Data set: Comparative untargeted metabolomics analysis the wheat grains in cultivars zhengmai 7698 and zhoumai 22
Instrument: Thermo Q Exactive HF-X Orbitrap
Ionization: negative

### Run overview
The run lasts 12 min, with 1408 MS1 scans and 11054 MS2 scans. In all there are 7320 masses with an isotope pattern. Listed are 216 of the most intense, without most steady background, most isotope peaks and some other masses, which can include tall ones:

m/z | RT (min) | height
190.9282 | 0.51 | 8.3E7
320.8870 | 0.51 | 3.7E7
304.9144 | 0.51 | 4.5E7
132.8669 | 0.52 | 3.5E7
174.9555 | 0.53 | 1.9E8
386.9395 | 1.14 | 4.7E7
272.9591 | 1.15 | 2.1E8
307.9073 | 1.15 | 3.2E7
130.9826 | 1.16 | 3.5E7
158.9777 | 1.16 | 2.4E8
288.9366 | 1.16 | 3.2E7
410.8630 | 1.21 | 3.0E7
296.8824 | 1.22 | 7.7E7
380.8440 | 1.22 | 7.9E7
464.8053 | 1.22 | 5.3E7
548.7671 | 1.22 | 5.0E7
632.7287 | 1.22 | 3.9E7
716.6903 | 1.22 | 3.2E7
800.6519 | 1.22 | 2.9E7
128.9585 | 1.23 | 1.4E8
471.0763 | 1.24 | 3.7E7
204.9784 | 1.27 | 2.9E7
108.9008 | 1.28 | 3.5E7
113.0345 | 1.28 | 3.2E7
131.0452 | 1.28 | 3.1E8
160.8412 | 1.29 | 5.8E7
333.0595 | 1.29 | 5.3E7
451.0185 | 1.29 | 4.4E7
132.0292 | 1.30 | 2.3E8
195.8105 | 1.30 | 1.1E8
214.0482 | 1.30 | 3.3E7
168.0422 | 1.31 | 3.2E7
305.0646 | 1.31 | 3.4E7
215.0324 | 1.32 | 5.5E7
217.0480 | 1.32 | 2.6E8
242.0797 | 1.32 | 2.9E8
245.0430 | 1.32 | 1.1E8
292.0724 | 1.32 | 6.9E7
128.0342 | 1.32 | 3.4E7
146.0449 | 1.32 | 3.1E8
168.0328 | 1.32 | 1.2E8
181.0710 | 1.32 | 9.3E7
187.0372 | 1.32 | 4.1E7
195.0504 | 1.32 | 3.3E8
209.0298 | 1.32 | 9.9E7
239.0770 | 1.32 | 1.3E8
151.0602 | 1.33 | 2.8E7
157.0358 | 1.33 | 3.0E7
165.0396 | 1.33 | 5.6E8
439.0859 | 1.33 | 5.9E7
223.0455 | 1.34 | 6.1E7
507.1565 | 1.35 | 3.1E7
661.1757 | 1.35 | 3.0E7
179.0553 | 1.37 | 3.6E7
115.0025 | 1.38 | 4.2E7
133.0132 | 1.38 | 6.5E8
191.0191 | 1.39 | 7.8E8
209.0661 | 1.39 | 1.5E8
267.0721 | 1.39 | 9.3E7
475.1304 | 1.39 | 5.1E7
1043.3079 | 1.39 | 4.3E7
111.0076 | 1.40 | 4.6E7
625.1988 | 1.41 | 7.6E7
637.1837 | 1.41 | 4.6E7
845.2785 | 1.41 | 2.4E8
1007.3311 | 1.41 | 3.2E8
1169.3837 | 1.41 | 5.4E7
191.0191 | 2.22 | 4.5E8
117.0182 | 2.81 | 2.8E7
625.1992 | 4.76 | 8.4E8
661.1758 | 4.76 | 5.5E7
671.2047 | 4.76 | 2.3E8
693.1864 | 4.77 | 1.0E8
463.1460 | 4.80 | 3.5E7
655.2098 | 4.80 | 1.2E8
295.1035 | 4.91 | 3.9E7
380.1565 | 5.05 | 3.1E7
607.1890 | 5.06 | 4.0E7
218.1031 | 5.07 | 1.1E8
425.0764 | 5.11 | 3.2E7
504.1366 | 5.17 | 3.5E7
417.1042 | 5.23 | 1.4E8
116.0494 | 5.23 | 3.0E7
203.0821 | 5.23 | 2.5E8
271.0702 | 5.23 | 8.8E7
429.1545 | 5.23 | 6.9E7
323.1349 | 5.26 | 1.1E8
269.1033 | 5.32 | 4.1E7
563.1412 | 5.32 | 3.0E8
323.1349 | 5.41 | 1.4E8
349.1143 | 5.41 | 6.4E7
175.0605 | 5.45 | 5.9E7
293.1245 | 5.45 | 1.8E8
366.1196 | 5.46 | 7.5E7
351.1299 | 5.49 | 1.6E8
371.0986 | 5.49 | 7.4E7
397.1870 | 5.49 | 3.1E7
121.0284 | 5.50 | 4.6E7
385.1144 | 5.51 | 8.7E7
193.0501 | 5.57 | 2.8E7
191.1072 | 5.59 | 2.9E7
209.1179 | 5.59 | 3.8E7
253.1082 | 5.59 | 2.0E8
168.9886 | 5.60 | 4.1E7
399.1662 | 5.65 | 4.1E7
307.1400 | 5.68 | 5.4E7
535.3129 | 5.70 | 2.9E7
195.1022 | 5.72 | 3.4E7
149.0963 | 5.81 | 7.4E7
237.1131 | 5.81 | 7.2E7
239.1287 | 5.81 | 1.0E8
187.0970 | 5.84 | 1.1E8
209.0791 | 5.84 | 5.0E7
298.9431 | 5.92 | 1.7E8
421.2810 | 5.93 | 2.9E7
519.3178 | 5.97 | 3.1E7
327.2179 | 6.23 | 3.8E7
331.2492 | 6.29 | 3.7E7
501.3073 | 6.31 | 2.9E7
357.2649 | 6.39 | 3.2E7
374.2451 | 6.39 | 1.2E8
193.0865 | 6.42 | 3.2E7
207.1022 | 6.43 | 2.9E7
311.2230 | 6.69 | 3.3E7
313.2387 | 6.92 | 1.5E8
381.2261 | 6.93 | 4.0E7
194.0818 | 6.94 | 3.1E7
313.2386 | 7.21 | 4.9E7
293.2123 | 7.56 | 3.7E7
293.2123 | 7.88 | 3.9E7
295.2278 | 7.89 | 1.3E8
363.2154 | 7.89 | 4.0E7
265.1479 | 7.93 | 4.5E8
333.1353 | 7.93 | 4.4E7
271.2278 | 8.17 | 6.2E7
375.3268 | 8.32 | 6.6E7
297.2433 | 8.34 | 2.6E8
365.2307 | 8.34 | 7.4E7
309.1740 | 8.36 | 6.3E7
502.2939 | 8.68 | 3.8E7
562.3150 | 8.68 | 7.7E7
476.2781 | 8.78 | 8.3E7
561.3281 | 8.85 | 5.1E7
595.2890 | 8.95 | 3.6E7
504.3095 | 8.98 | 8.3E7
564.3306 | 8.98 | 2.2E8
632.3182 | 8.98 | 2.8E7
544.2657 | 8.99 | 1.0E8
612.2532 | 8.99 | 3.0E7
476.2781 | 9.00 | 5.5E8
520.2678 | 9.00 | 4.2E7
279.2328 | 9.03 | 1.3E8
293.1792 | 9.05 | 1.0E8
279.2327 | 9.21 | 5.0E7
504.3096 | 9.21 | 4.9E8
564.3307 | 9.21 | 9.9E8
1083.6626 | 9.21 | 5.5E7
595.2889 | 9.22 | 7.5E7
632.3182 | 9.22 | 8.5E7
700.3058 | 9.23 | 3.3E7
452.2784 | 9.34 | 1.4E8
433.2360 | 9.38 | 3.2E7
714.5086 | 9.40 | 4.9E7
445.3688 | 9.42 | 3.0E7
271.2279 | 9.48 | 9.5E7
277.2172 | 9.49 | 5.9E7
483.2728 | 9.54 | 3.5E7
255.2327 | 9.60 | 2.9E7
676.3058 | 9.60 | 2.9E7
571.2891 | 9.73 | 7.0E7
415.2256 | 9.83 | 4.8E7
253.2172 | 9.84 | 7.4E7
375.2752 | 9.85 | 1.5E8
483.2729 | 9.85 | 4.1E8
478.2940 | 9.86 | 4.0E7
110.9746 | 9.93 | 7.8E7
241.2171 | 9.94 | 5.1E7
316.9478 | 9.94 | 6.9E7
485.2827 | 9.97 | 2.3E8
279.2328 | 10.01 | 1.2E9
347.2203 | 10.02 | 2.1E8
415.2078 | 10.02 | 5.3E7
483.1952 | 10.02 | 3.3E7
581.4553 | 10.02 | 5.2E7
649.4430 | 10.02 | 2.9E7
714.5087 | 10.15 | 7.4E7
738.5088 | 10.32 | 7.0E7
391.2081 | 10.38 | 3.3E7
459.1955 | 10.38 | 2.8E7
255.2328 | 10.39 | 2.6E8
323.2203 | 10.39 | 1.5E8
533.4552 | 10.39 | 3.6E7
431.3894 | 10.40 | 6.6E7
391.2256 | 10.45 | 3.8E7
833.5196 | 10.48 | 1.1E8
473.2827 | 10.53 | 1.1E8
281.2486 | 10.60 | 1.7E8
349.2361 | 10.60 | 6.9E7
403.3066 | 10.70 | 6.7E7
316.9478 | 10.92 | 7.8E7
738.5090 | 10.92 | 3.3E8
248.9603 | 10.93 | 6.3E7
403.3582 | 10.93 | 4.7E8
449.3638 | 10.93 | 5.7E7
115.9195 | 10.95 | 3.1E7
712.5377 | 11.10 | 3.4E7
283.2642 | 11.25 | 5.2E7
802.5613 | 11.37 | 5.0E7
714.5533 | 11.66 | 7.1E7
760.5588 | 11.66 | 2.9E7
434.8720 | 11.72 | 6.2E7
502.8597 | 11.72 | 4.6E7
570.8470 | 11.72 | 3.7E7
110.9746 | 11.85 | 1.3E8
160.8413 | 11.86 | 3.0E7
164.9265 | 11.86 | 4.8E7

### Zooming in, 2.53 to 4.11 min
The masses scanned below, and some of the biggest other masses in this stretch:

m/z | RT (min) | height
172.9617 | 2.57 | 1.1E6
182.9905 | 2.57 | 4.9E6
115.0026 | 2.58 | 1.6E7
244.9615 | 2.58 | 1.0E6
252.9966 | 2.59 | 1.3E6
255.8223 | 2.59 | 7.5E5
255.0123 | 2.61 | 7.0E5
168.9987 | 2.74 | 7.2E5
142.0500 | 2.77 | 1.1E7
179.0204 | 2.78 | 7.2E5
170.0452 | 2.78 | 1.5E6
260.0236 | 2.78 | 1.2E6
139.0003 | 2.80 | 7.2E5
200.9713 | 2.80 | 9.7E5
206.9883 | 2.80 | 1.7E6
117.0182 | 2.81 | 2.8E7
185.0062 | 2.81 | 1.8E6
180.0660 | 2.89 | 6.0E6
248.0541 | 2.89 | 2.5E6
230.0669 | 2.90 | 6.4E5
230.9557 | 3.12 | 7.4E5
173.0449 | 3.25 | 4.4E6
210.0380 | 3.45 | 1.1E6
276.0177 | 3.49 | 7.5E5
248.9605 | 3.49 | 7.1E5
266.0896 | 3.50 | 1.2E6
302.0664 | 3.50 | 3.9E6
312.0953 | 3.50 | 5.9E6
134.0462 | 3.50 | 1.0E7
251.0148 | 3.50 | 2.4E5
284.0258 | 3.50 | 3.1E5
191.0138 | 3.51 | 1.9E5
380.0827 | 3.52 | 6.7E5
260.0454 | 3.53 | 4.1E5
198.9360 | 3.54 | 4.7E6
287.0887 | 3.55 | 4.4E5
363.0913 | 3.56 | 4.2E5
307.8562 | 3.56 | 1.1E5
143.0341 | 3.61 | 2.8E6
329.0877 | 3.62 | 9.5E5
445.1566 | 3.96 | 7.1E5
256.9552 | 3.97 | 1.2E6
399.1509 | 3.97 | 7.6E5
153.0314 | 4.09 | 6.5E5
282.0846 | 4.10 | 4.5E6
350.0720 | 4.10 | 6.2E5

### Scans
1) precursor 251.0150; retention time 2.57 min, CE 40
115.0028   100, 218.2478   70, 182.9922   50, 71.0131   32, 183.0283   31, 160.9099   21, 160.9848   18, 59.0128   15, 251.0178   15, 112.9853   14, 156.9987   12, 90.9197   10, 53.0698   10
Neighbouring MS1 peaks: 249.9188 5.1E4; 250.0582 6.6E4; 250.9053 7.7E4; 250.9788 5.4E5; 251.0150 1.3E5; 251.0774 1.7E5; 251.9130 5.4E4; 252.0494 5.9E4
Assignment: No confident formula. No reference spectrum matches. The spectrum may be mixed.

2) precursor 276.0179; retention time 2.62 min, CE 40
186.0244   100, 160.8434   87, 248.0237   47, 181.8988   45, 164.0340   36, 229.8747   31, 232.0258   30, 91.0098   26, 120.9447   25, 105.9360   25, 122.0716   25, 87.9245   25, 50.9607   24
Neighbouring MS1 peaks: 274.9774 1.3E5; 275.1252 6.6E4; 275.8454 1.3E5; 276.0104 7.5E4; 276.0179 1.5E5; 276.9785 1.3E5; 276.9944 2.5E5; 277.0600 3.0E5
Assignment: No confident formula. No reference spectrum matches. The spectrum may be mixed.

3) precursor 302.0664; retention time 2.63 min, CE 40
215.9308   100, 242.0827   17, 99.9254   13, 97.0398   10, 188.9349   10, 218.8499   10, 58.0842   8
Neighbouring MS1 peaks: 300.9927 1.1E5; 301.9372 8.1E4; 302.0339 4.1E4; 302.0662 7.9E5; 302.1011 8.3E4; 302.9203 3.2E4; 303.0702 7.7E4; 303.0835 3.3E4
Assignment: Tentative composition C10H13ClN5O4-. Much of the strong signal is not assigned to this ion.

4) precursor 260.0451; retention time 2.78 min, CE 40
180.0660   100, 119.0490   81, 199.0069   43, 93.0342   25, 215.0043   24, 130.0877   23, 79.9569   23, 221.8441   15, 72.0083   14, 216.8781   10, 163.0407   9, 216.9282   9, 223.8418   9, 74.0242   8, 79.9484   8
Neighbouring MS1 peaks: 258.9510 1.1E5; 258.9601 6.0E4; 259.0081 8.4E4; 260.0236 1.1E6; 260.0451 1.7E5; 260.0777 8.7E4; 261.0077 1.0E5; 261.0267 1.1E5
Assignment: No confident formula. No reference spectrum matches. The spectrum may be mixed.

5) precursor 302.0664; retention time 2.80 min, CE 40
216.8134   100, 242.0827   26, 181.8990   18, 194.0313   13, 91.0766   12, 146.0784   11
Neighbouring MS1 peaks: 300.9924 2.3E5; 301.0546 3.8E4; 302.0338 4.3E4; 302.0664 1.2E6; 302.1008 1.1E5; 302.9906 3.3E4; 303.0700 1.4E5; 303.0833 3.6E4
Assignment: Tentative composition C10H13ClN5O4-. This ion alone may not settle the call. Much of the strong signal is not assigned to this ion.

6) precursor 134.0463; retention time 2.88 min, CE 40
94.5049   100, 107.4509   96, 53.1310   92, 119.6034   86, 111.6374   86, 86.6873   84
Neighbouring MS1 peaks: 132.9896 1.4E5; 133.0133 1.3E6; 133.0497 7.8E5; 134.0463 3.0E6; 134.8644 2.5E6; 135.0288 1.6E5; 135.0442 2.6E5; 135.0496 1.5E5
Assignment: Ion formula C4H8NO4-; adduct and structure open. Possibly formed in the source. Much of the strong signal is not assigned to this ion.

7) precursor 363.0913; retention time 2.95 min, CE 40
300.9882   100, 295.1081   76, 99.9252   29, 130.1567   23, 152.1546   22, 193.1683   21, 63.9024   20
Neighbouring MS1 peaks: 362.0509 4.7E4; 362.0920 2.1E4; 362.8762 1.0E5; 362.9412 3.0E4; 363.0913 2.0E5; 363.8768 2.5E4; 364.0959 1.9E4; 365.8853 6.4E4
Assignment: Tentative composition C12H20NaO11-. This ion alone may not settle the call. Much of the strong signal is not assigned to this ion.

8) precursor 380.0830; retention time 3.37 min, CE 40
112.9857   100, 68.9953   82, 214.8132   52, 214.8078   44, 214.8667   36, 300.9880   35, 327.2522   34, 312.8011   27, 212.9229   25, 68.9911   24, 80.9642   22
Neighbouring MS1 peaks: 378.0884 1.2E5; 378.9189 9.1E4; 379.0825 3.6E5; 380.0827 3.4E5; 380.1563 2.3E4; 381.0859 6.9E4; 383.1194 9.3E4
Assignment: This mass peaks at the same time as that of scan 3, and together they fit one molecule, C10H13N5O4, as [M+Cl]- there and [M+CF3COO]- here. From this scan alone: Tentative composition C12H15N5NaO8-. This ion alone may not settle the call. Much of the strong signal is not assigned to this ion.

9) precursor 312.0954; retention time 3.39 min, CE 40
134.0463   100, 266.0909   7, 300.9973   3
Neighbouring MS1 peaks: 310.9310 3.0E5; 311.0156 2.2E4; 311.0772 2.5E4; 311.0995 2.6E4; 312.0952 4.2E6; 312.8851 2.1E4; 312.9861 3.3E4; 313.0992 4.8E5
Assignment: This mass peaks at the same time as that of scan 3, and the two masses fit one molecule, C10H13N5O4, as [M+Cl]- there and [M+HCOO]- here. That would make the ion C11H14N5O6-.
Peaks: 134.0463 C5H4N5-

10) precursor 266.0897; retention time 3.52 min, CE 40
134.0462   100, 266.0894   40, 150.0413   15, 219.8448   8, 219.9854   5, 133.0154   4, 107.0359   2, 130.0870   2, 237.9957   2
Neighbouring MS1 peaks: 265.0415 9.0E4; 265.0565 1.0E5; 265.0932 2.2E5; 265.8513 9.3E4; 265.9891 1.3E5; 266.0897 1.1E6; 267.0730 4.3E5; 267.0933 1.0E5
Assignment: This mass peaks at the same time as that of scan 3, and the two masses fit one molecule, C10H13N5O4, as [M+Cl]- there and [M-H]- here. [M-H]- of C10H13N5O4; probably Adenosine, Nc1ncnc2c1ncn2C1OC(CO)C(O)C1O or a near isomer. (p = 0.70). Class: Purine nucleosides.
Candidates for C10H13N5O4 [M-H]-, with the chance of each: 0.25 Adenosine, Nc1ncnc2c1ncn2C1OC(CO)C(O)C1O; 0.03 Nc1nncc2c1ncn2C1OC(CO)C(O)C1O; 0.72 something else
Peaks: 134.0462 C5H4N5-; 150.0413 C5H4N5O-; 266.0894 precursor

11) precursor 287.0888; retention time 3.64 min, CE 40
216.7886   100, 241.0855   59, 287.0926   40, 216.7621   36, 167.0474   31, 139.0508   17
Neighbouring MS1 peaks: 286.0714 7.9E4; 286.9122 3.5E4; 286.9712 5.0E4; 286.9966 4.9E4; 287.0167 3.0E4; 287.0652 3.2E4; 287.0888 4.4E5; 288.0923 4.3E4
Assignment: Tentative composition C11H15N2O7-.

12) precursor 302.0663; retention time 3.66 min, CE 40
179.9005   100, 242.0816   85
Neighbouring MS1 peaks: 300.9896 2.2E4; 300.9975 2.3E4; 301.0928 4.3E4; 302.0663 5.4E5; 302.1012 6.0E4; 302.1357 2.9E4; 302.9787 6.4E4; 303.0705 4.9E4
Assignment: Comes out with scan 10, and the two masses fit one molecule, C10H13N5O4, as [M-H]- there and [M+Cl]- here. That would make the ion C10H13ClN5O4-.

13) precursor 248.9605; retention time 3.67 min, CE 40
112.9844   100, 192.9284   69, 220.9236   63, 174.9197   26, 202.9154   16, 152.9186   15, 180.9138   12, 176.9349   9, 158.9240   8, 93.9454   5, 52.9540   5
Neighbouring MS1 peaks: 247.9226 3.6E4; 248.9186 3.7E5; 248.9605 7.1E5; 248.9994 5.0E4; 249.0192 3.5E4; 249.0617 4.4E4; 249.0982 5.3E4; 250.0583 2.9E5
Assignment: Likely inorganic or metal-containing ion. (p = 0.80)

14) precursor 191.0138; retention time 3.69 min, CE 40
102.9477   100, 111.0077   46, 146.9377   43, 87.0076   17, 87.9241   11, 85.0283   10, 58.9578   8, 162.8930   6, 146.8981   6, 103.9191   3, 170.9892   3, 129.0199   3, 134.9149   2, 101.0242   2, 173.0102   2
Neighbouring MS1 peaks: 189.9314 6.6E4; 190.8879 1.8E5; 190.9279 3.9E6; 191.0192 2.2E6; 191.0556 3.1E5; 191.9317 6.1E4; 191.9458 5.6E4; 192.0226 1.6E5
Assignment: No confident formula. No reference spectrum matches. The spectrum may be mixed.

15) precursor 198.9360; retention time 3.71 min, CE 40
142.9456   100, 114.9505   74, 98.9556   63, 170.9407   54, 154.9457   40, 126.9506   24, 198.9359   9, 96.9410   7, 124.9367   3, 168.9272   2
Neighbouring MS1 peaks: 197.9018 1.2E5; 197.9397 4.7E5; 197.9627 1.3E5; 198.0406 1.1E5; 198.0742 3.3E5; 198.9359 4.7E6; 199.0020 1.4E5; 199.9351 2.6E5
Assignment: Likely inorganic or metal-containing ion. (p = 0.80)

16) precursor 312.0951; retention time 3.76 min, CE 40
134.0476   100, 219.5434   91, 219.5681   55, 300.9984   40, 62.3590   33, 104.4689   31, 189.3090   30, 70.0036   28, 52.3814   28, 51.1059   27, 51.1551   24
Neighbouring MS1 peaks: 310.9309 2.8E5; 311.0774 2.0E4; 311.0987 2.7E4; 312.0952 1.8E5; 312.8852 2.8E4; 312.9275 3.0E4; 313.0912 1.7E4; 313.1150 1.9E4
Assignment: This mass peaks at the same time as that of scan 10, and together they fit one molecule, C10H13N5O4, as [M-H]- there and [M+HCOO]- here. The ion is then C11H14N5O6-.

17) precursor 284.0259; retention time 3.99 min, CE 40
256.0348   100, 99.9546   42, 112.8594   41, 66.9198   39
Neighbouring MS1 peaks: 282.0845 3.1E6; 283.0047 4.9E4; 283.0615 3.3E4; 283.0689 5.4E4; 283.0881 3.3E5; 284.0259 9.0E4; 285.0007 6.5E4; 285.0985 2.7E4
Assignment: Likely inorganic or metal-containing ion. (p = 0.65)

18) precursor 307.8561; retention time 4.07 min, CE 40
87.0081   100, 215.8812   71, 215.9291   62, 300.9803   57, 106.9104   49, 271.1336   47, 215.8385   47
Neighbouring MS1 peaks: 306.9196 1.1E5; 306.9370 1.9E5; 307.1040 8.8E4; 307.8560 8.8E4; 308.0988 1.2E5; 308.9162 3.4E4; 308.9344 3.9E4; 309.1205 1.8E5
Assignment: Likely inorganic or metal-containing ion. (p = 0.65) The spectrum may be mixed.

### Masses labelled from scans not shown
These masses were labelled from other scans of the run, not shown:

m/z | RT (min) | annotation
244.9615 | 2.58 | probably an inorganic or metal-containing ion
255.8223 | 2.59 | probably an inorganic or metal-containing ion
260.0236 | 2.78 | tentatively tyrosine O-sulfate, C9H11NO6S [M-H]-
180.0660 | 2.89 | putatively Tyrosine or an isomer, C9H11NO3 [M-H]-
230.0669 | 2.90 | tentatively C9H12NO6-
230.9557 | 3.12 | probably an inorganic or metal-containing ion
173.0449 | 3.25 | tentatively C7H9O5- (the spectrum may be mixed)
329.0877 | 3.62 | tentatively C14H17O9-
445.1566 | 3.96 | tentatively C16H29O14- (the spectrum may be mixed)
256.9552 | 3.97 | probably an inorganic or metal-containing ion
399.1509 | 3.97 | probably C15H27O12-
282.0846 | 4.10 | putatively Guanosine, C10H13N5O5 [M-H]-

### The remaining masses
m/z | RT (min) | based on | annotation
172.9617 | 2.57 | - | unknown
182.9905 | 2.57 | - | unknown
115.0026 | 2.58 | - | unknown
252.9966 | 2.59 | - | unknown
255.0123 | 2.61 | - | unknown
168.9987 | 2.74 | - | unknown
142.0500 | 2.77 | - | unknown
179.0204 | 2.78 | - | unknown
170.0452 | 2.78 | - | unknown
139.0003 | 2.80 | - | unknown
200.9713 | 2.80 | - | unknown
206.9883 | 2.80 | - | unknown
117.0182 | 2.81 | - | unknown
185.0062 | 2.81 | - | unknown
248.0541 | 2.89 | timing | probably [M-H+HCOONa]- of the molecule that gives 180.0660 (putatively Tyrosine or an isomer)
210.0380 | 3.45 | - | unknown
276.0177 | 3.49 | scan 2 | unknown
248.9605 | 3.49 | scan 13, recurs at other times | probably an inorganic or metal-containing ion (perhaps background, or a peak's tail)
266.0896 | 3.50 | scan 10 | likely Adenosine or an isomer, C10H13N5O4 [M-H]-
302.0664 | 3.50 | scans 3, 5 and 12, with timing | probably [M+Cl]- of the molecule that gives 266.0896 (likely Adenosine or an isomer)
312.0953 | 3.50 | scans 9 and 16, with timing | probably [M+HCOO]- of the molecule that gives 266.0896 (likely Adenosine or an isomer)
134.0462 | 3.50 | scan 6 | probably C4H8NO4- (the spectrum may be mixed)
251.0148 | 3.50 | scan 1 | unknown
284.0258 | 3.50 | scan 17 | probably an inorganic or metal-containing ion
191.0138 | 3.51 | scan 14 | unknown
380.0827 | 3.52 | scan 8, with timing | tentatively C12H15N5NaO8- (the spectrum may be mixed), though it may just be [M+CF3COO]- of the molecule that gives 266.0896 (likely Adenosine or an isomer)
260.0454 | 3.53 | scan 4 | unknown
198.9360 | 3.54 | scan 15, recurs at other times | probably an inorganic or metal-containing ion (perhaps background, or a peak's tail)
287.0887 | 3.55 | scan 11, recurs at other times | tentatively C11H15N2O7- (perhaps background, or a peak's tail)
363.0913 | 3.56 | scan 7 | tentatively C12H20NaO11- (the spectrum may be mixed)
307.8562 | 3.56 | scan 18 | probably an inorganic or metal-containing ion
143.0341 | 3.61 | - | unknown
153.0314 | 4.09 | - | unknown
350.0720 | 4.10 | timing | probably [M-H+HCOONa]- of the molecule that gives 282.0846 (putatively Guanosine)

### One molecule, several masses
- At 2.89 min, 2 masses probably come from one molecule, putatively Tyrosine or an isomer (C9H11NO3): 180.0660 [M-H]- and 248.0541 [M-H+HCOONa]-.
- At 3.50 min, 3 masses probably come from one molecule, likely Adenosine or an isomer (C10H13N5O4): 266.0896 [M-H]-, 312.0953 [M+HCOO]- and 302.0664 [M+Cl]-.
- At 4.10 min, 2 masses probably come from one molecule, putatively Guanosine (C10H13N5O5): 282.0846 [M-H]- and 350.0720 [M-H+HCOONa]-.